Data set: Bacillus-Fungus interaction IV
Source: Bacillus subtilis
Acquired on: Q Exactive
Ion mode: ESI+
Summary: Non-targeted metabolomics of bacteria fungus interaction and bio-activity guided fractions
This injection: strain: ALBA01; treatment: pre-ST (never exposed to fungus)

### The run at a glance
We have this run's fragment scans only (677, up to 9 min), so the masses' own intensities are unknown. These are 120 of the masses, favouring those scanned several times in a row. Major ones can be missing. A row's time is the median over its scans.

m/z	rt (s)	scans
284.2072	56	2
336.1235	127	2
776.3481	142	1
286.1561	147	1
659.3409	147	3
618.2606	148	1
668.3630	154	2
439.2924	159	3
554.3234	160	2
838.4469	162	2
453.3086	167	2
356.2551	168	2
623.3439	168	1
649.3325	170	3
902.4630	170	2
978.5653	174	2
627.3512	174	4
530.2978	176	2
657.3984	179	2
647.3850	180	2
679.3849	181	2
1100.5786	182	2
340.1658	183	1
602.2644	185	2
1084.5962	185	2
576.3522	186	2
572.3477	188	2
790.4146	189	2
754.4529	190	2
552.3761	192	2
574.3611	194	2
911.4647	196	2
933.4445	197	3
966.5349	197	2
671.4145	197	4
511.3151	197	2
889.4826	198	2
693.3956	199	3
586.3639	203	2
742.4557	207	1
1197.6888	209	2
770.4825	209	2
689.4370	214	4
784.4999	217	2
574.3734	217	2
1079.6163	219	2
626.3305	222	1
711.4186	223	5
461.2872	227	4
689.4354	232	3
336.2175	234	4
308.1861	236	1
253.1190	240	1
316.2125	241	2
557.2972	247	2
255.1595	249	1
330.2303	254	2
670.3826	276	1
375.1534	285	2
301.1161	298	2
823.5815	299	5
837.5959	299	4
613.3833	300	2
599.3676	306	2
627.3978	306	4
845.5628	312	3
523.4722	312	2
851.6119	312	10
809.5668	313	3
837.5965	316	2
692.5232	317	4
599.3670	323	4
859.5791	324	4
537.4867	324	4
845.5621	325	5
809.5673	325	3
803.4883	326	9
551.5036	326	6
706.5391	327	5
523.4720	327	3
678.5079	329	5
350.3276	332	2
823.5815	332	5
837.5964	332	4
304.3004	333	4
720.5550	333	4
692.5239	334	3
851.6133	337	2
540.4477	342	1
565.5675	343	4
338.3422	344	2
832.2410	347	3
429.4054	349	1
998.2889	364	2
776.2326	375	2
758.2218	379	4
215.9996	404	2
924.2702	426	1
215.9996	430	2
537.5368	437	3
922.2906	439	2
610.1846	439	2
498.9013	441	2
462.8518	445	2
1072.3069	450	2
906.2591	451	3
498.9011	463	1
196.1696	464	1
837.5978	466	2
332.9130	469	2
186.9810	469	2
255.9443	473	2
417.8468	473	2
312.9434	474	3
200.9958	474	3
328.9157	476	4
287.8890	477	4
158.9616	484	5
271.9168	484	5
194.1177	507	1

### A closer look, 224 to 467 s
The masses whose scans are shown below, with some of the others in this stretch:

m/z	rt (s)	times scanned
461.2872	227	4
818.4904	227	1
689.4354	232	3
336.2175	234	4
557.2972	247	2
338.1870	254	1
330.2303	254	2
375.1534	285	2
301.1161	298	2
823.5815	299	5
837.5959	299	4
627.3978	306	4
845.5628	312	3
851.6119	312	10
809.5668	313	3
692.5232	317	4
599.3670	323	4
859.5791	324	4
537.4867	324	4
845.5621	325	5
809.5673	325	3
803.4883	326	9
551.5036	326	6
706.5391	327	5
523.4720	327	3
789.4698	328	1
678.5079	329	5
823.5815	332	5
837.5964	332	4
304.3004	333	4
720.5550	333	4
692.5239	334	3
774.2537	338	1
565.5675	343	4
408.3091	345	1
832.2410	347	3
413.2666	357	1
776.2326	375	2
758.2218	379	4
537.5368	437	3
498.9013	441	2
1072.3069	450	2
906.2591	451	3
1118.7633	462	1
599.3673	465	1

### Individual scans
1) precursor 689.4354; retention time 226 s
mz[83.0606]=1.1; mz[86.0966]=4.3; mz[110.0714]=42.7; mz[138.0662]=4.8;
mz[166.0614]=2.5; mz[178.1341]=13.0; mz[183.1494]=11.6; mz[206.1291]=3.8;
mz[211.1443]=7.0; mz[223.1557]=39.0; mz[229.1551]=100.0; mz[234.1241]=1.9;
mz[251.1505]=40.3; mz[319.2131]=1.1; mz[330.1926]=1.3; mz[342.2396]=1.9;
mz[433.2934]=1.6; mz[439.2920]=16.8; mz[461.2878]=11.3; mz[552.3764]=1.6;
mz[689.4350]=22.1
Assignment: [M+H]+ of C34H56N8O7; a weak lead is CC(C)CC(NC(=O)C1CCCN1C(=O)C(CC(C)C)NC(=O)C1CCCN1C(=O)C(CC(C)C)NC(=O)C(N)Cc1cnc[nH]1)C(=O)O or something close to it.
Peaks: m/z 86.0966 C5H12N+; m/z 110.0714 C5H8N3+; m/z 138.0662 C6H8N3O+; m/z 178.1341 C10H16N3+; m/z 183.1494 C10H19N2O+; m/z 211.1443 C11H19N2O2+; m/z 223.1557 C11H19N4O+; m/z 229.1551 C11H21N2O3+; m/z 251.1505 C12H19N4O2+; m/z 461.2878 C23H37N6O4+; m/z 689.4350 precursor
Candidates for C34H56N8O7 [M+H]+, with the chance of each: CC(C)CC(NC(=O)C1CCCN1C(=O)C(CC(C)C)NC(=O)C1CCCN1C(=O)C(CC(C)C)NC(=O)C(N)Cc1cnc[nH]1)C(=O)O: 0.19; CC(C)CC(N)C(=O)NC(Cc1cnc[nH]1)C(=O)NC(CC(C)C)C(=O)N1CCCC1C(=O)NC(CC(C)C)C(=O)N1CCCC1C(=O)O: 0.04; other: 0.77

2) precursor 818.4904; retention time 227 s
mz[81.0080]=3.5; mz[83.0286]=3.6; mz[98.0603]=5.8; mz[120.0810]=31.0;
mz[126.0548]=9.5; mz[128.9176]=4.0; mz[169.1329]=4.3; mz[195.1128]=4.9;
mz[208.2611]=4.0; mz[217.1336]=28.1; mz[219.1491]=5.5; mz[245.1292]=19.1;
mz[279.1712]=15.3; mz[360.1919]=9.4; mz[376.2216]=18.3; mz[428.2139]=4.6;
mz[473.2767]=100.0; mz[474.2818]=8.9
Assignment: Fragments with one fitting formula: 126.0548 C6H8NO2+, 120.0810 C8H10N+, 98.0603 C5H8NO+. Often a marker: 120.0810 (phenylalanine immonium); isomers are possible. Formula: undetermined. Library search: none.

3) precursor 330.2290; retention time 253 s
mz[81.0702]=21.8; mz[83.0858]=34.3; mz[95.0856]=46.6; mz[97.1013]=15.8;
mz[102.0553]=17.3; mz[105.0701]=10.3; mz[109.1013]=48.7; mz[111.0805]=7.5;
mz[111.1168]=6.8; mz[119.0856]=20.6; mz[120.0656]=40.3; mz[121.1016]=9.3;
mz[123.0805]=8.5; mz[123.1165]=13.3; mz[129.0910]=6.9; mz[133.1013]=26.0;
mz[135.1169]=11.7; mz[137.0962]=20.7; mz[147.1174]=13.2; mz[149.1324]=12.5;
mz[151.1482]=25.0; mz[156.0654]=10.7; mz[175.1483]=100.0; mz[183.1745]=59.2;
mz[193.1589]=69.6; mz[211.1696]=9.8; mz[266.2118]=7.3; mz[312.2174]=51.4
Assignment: Likely formula C17H31NO5 ([M+H]+, ion C17H32NO5+).
Peaks: m/z 81.0702 C6H9+; m/z 83.0858 C6H11+; m/z 95.0856 C7H11+; m/z 97.1013 C7H13+; m/z 102.0553 C4H8NO2+; m/z 105.0701 C8H9+; m/z 109.1013 C8H13+; m/z 111.0805 C7H11O+; m/z 111.1168 C8H15+; m/z 119.0856 C9H11+; m/z 120.0656 C4H10NO3+; m/z 121.1016 C9H13+; m/z 123.0805 C8H11O+; m/z 123.1165 C9H15+; m/z 129.0910 C7H13O2+; m/z 133.1013 C10H13+; m/z 135.1169 C10H15+; m/z 137.0962 C9H13O+; m/z 147.1174 C11H15+; m/z 149.1324 C11H17+; m/z 151.1482 C11H19+; m/z 156.0654 C7H10NO3+; m/z 175.1483 C13H19+; m/z 183.1745 C12H23O+; m/z 193.1589 C13H21O+; m/z 211.1696 C13H23O2+; m/z 266.2118 C16H28NO2+; m/z 312.2174 C17H30NO4+

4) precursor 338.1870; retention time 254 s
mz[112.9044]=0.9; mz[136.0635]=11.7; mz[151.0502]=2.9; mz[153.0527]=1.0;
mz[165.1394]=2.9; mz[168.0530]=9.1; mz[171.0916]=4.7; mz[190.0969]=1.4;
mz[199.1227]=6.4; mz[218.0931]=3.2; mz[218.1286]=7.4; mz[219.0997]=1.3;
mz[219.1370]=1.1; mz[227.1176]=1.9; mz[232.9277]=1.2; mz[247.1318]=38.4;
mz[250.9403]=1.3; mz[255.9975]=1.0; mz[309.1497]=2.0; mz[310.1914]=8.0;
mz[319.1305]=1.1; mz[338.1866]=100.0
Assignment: Tentative composition C20H24N3O2+.
Peaks: m/z 136.0635 C7H8N2O+•; m/z 151.0502 C7H7N2O2+; m/z 165.1394 C10H17N2+; m/z 171.0916 C11H11N2+; m/z 199.1227 C13H15N2+; m/z 218.0931 C11H12N3O2+; m/z 218.1286 C12H16N3O+; m/z 227.1176 C14H15N2O+; m/z 247.1318 C13H17N3O2+•; m/z 310.1914 C19H24N3O+; m/z 338.1866 precursor

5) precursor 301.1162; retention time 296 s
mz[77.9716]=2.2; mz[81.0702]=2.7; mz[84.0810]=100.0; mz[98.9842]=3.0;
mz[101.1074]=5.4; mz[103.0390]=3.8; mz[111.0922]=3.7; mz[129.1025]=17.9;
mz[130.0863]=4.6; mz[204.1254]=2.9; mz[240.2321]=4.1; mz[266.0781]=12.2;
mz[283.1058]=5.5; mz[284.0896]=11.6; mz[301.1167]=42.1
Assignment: Likely formula C9H21N2O7P ([M+H]+, ion C9H22N2O7P+).
Peaks: m/z 84.0810 C5H10N+; m/z 101.1074 C5H13N2+; m/z 129.1025 C6H13N2O+; m/z 130.0863 C6H12NO2+; m/z 283.1058 C9H20N2O6P+; m/z 284.0896 C9H19NO7P+; m/z 301.1167 precursor
Candidates for C9H21N2O7P [M+H]+, with the chance of each: NCCCCC(N)C(=O)OCC(O)COP(=O)(O)O (in silico): 0.18; other: 0.82

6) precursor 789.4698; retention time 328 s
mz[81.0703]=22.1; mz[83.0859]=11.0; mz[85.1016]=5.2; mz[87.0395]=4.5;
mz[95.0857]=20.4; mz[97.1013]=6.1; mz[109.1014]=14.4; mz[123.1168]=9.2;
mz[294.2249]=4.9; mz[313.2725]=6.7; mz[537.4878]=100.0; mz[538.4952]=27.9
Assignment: Fragments with one fitting formula: 123.1168 C9H15+, 109.1014 C8H13+, 97.1013 C7H13+, 95.0857 C7H11+, 85.1016 C6H13+, 83.0859 C6H11+, 81.0703 C6H9+. Formula: undetermined. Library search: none.

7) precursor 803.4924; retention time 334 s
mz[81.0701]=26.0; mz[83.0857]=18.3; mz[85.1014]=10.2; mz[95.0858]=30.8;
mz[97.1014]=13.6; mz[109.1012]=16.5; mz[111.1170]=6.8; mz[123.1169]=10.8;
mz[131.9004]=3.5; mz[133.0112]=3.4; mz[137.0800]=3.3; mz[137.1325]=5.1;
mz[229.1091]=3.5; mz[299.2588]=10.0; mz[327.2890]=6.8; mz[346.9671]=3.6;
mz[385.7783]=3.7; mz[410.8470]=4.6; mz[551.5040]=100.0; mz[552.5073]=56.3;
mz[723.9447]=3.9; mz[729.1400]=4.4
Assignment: Fragments with one fitting formula: 137.1325 C10H17+, 123.1169 C9H15+, 111.1170 C8H15+, 109.1012 C8H13+, 97.1014 C7H13+, 95.0858 C7H11+, 85.1014 C6H13+, 83.0857 C6H11+, 81.0701 C6H9+. Formula: undetermined. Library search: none.

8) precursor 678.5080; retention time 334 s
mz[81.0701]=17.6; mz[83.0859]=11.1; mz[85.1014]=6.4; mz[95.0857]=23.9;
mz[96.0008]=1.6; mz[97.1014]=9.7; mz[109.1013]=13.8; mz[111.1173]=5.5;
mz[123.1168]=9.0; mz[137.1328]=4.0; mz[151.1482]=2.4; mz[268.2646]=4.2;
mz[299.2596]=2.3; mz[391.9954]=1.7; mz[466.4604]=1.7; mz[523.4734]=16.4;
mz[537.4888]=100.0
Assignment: [M+H]+ of PE 31:0, C36H72NO8P (rule-based lipid annotation). Only the total of carbons and double bonds is known.
Peaks: m/z 81.0701 C6H9+; m/z 83.0859 C6H11+; m/z 85.1014 C6H13+; m/z 95.0857 C7H11+; m/z 97.1014 C7H13+; m/z 109.1013 C8H13+; m/z 111.1173 C8H15+; m/z 123.1168 C9H15+; m/z 268.2646 C17H34NO+; m/z 523.4734 C33H63O4+; m/z 537.4888 C34H65O4+

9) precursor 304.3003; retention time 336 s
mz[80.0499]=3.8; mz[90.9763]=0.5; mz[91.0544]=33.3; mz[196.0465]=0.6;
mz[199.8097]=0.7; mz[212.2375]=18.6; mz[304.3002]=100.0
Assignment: Benzododecinium, CCCCCCCCCCCC[N+](C)(C)Cc1ccccc1 or a close isomer (C21H38N, [M]+). Class: Benzene and substituted derivatives.
Peaks: m/z 80.0499 C5H6N+; m/z 91.0544 C7H7+; m/z 212.2375 C14H30N+; m/z 304.3002 precursor

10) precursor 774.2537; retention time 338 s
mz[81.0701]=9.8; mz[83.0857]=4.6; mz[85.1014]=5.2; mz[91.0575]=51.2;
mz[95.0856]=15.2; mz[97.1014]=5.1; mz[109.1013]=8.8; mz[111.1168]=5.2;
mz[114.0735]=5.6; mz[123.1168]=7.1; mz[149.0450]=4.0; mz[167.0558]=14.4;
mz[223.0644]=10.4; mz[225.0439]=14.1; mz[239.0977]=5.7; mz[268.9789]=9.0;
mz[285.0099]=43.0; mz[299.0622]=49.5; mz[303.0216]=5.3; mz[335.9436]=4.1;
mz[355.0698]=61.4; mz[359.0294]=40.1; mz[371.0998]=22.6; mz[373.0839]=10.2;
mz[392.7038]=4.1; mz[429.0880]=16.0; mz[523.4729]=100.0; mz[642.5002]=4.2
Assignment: Likely siloxane background ion.

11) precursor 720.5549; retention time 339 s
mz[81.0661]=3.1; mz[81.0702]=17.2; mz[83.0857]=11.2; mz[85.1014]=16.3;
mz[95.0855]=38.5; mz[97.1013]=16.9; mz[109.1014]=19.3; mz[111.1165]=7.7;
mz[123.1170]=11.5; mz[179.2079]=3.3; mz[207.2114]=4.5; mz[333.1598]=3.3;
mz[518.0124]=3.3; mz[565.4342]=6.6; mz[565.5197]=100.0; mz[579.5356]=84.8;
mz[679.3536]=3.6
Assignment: Level 3: PE 34:0 | C39H78NO8P | [M+H]+.
Peaks: m/z 81.0702 C6H9+; m/z 83.0857 C6H11+; m/z 85.1014 C6H13+; m/z 95.0855 C7H11+; m/z 97.1013 C7H13+; m/z 109.1014 C8H13+; m/z 111.1165 C8H15+; m/z 123.1170 C9H15+; m/z 207.2114 C15H27+; m/z 565.5197 C36H69O4+; m/z 579.5356 C37H71O4+

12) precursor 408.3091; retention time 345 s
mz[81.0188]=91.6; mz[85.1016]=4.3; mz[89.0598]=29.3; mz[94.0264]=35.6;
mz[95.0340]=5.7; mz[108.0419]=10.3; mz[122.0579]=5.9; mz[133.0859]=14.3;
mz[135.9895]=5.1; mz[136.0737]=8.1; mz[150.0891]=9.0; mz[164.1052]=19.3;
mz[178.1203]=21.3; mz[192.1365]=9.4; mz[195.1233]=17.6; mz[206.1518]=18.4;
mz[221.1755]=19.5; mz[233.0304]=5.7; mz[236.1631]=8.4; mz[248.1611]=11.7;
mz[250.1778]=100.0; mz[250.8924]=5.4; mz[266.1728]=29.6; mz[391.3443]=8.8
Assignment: Fragments with one fitting formula: 133.0859 C6H13O3+, 89.0598 C4H9O2+. Often a marker: 89.0598 (polyethylene glycol unit); isomers are possible. Formula: undetermined. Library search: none.

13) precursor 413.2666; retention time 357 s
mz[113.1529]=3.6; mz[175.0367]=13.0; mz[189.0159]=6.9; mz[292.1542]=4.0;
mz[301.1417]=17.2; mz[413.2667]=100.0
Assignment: [M+Na]+ of C24H38O4; a weak lead is Dioctyl Phthalate, CCCCCCCCOC(=O)c1ccccc1C(=O)OCCCCCCCC or something close to it.
Peaks: m/z 175.0367 C8H8NaO3+; m/z 189.0159 C8H6NaO4+; m/z 301.1417 C16H22NaO4+; m/z 413.2667 precursor
Candidates for C24H38O4 [M+Na]+, with the chance of each: Dioctyl Phthalate, CCCCCCCCOC(=O)c1ccccc1C(=O)OCCCCCCCC: 0.47; Diisooctyl phthalate, CC(C)CCCCCOC(=O)c1ccccc1C(=O)OCCCCCC(C)C: 0.09; CCCCCCC(C)OC(=O)c1ccccc1C(=O)OC(C)CCCCCC: 0.04; bis(2-methylheptyl) benzene-1,2-dicarboxylate, CCCCCC(C)COC(=O)c1ccccc1C(=O)OCC(C)CCCCC: 0.04; other: 0.36

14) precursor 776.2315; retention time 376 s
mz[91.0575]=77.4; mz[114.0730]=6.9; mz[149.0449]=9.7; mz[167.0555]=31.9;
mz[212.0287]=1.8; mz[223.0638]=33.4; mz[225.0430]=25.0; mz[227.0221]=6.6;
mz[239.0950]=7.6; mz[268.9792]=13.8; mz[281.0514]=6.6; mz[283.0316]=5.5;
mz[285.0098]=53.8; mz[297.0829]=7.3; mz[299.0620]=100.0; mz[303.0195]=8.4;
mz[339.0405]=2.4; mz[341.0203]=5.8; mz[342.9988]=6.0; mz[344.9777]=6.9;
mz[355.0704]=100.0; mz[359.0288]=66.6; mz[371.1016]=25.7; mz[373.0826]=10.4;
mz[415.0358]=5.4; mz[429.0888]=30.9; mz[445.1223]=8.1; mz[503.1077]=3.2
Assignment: Likely siloxane background ion.

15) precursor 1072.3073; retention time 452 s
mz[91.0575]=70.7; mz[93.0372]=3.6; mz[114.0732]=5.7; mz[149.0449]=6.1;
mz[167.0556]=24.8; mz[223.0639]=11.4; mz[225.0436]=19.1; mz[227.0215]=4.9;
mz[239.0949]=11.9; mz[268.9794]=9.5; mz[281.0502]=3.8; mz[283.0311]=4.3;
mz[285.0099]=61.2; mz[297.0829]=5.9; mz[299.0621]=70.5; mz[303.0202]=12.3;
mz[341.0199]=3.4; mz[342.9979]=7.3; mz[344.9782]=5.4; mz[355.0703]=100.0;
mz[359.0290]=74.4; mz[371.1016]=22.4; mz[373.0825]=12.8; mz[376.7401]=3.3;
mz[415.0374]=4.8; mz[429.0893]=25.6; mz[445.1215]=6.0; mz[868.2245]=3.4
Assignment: Likely siloxane background ion.

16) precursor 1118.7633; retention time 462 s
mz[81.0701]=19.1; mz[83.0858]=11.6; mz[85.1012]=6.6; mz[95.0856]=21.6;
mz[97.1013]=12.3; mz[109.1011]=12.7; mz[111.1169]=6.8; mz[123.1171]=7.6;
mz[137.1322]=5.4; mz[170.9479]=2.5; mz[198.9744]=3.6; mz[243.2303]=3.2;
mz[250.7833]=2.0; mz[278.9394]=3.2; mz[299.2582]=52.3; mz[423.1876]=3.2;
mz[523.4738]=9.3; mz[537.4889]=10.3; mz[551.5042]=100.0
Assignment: Fragments with one fitting formula: 137.1322 C10H17+, 123.1171 C9H15+, 111.1169 C8H15+, 109.1011 C8H13+, 97.1013 C7H13+, 95.0856 C7H11+, 85.1012 C6H13+, 83.0858 C6H11+, 81.0701 C6H9+. Formula: undetermined. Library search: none.

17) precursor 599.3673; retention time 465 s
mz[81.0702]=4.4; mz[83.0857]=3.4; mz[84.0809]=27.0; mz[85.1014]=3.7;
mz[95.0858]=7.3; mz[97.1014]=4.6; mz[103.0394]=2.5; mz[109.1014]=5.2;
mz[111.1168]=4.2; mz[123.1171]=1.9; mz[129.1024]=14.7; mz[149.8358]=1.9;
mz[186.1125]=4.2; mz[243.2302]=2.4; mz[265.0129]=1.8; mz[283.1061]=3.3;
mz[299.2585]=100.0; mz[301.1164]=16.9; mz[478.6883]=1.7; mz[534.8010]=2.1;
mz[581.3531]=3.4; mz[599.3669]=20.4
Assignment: Fragments with one fitting formula: 129.1024 C6H13N2O+, 109.1014 C8H13+, 95.0858 C7H11+, 84.0809 C5H10N+. Often a marker: 84.0809 (lysine or pipecolate immonium); isomers are possible. Formula candidates: C30H47N8O5+ 0.10. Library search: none.

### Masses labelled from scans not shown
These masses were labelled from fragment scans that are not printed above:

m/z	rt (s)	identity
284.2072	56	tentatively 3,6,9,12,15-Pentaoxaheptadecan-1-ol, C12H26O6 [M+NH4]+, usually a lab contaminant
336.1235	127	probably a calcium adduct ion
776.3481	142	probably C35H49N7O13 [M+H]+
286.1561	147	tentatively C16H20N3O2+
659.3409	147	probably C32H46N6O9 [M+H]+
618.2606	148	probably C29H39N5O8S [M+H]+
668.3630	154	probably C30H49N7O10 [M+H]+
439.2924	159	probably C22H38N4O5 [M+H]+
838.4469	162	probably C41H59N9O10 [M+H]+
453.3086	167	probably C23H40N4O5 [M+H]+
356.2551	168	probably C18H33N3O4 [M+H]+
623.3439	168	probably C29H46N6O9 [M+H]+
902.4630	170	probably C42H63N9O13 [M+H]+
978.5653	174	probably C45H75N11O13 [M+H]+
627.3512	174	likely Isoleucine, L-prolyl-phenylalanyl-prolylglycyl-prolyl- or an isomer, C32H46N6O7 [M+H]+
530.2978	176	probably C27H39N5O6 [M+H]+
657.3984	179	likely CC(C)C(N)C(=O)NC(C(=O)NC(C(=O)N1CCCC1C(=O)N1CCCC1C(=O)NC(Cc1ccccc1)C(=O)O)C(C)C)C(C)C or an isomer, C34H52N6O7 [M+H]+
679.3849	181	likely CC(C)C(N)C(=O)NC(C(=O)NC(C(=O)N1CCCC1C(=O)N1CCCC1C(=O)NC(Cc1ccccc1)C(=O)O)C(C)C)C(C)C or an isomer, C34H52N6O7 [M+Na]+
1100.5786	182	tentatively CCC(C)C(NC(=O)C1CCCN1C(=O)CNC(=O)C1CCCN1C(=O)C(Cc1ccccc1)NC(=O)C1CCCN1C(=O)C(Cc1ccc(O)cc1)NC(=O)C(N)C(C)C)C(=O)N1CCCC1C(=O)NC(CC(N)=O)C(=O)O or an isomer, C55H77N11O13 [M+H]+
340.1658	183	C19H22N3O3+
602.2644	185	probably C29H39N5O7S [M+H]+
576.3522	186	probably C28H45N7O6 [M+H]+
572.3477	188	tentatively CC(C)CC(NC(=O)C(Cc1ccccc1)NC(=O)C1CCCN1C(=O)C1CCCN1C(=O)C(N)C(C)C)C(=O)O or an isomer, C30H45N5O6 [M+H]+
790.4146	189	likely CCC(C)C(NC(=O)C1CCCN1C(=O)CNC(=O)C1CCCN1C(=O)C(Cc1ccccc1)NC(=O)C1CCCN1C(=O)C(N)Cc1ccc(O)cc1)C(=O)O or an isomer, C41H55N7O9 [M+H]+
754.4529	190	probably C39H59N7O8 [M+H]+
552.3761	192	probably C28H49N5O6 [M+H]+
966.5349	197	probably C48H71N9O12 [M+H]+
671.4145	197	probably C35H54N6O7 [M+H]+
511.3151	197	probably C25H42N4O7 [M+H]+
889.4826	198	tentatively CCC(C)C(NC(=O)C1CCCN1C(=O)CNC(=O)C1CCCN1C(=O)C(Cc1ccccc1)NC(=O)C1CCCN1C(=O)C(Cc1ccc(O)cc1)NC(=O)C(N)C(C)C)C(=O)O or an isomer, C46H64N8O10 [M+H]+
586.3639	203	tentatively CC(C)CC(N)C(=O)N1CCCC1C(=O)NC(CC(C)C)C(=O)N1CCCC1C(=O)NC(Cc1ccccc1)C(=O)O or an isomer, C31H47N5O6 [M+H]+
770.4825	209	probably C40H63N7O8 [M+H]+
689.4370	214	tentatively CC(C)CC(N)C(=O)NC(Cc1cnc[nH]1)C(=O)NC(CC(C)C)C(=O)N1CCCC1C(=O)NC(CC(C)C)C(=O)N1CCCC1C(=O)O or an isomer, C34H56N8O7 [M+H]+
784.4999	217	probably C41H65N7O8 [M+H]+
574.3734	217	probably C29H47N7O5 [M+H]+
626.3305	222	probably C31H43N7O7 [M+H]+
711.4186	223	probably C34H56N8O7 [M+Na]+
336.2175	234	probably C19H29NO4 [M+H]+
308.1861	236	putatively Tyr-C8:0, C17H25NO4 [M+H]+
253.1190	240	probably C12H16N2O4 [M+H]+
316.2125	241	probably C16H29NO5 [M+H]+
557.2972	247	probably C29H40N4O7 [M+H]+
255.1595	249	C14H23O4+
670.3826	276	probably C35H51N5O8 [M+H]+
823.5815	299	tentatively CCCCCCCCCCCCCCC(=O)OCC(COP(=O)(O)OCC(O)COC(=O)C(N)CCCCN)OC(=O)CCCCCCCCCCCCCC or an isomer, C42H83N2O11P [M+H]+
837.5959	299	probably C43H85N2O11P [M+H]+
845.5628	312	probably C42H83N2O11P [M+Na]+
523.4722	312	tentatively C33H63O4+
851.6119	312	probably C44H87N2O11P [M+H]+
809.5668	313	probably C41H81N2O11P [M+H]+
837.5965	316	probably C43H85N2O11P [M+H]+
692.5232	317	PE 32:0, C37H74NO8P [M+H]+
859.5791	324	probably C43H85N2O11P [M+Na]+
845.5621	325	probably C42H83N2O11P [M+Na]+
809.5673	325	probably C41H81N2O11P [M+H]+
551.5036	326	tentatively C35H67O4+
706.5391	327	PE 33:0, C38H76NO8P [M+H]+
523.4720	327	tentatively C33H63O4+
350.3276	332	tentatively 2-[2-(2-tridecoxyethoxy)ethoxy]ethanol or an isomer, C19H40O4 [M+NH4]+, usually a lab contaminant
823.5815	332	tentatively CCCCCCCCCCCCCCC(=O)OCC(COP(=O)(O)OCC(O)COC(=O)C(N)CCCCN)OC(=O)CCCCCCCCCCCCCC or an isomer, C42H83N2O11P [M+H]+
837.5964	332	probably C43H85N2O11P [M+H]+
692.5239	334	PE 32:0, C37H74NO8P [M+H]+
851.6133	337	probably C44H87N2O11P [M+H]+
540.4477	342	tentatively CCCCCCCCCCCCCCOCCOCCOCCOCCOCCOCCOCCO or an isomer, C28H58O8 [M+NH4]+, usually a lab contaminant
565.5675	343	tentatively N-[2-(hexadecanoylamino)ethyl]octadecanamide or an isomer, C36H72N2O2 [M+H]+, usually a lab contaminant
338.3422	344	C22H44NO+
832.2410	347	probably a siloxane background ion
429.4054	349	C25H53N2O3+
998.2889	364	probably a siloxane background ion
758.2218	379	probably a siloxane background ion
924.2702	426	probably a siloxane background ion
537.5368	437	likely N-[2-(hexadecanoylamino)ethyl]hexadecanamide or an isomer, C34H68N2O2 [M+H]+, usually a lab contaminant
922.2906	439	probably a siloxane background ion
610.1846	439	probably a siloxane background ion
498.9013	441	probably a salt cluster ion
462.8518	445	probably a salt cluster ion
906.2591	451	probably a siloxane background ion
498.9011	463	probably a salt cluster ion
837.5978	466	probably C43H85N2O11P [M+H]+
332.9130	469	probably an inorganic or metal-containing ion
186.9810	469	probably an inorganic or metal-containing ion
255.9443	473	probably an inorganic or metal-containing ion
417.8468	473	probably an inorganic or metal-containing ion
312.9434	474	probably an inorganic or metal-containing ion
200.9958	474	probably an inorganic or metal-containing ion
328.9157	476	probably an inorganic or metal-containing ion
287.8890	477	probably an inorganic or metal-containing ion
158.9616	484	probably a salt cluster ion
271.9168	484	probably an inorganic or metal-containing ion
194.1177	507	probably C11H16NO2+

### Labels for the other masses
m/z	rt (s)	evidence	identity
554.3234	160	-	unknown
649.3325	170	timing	probably [M+Na]+ of the molecule that gives 627.3512 (C32H46N6O7)
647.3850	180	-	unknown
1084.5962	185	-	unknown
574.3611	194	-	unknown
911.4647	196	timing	probably [M+Na]+ of the molecule that gives 889.4826 (C46H64N8O10)
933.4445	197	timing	probably [M+2Na-H]+ of the molecule that gives 889.4826 (C46H64N8O10)
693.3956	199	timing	probably [M+Na]+ of the molecule that gives 671.4145 (C35H54N6O7)
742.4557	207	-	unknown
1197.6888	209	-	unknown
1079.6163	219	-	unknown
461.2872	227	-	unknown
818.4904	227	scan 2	unknown
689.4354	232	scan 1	tentatively CC(C)CC(NC(=O)C1CCCN1C(=O)C(CC(C)C)NC(=O)C1CCCN1C(=O)C(CC(C)C)NC(=O)C(N)Cc1cnc[nH]1)C(=O)O or an isomer, C34H56N8O7 [M+H]+
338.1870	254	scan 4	tentatively C20H24N3O2+
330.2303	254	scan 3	probably C17H31NO5 [M+H]+
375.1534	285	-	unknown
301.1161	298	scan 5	probably C9H21N2O7P [M+H]+
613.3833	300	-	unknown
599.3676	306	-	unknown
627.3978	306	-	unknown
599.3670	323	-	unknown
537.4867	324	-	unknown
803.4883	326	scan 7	unknown
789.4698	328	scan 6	unknown
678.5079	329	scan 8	PE 31:0, C36H72NO8P [M+H]+
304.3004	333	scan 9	Benzododecinium or an isomer, C21H38N [M]+, usually a lab contaminant
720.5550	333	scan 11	PE 34:0, C39H78NO8P [M+H]+
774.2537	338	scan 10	probably a siloxane background ion
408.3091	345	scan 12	unknown
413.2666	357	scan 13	tentatively Dioctyl Phthalate or an isomer, C24H38O4 [M+Na]+, usually a lab contaminant
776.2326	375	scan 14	probably a siloxane background ion
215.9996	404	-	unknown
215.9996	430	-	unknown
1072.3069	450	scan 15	probably a siloxane background ion
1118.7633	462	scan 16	unknown
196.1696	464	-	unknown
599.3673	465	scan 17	unknown

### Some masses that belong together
- At 174 s, 2 masses probably come from one molecule, likely Isoleucine, L-prolyl-phenylalanyl-prolylglycyl-prolyl- or an isomer (C32H46N6O7): 627.3512 [M+H]+ and 649.3325 [M+Na]+.
- At 197 s, 2 masses probably come from one molecule, C35H54N6O7: 671.4145 [M+H]+ and 693.3956 [M+Na]+.
- At 198 s, 3 masses probably come from one molecule, tentatively CCC(C)C(NC(=O)C1CCCN1C(=O)CNC(=O)C1CCCN1C(=O)C(Cc1ccccc1)NC(=O)C1CCCN1C(=O)C(Cc1ccc(O)cc1)NC(=O)C(N)C(C)C)C(=O)O or an isomer (C46H64N8O10): 889.4826 [M+H]+, 911.4647 [M+Na]+ and 933.4445 [M+2Na-H]+.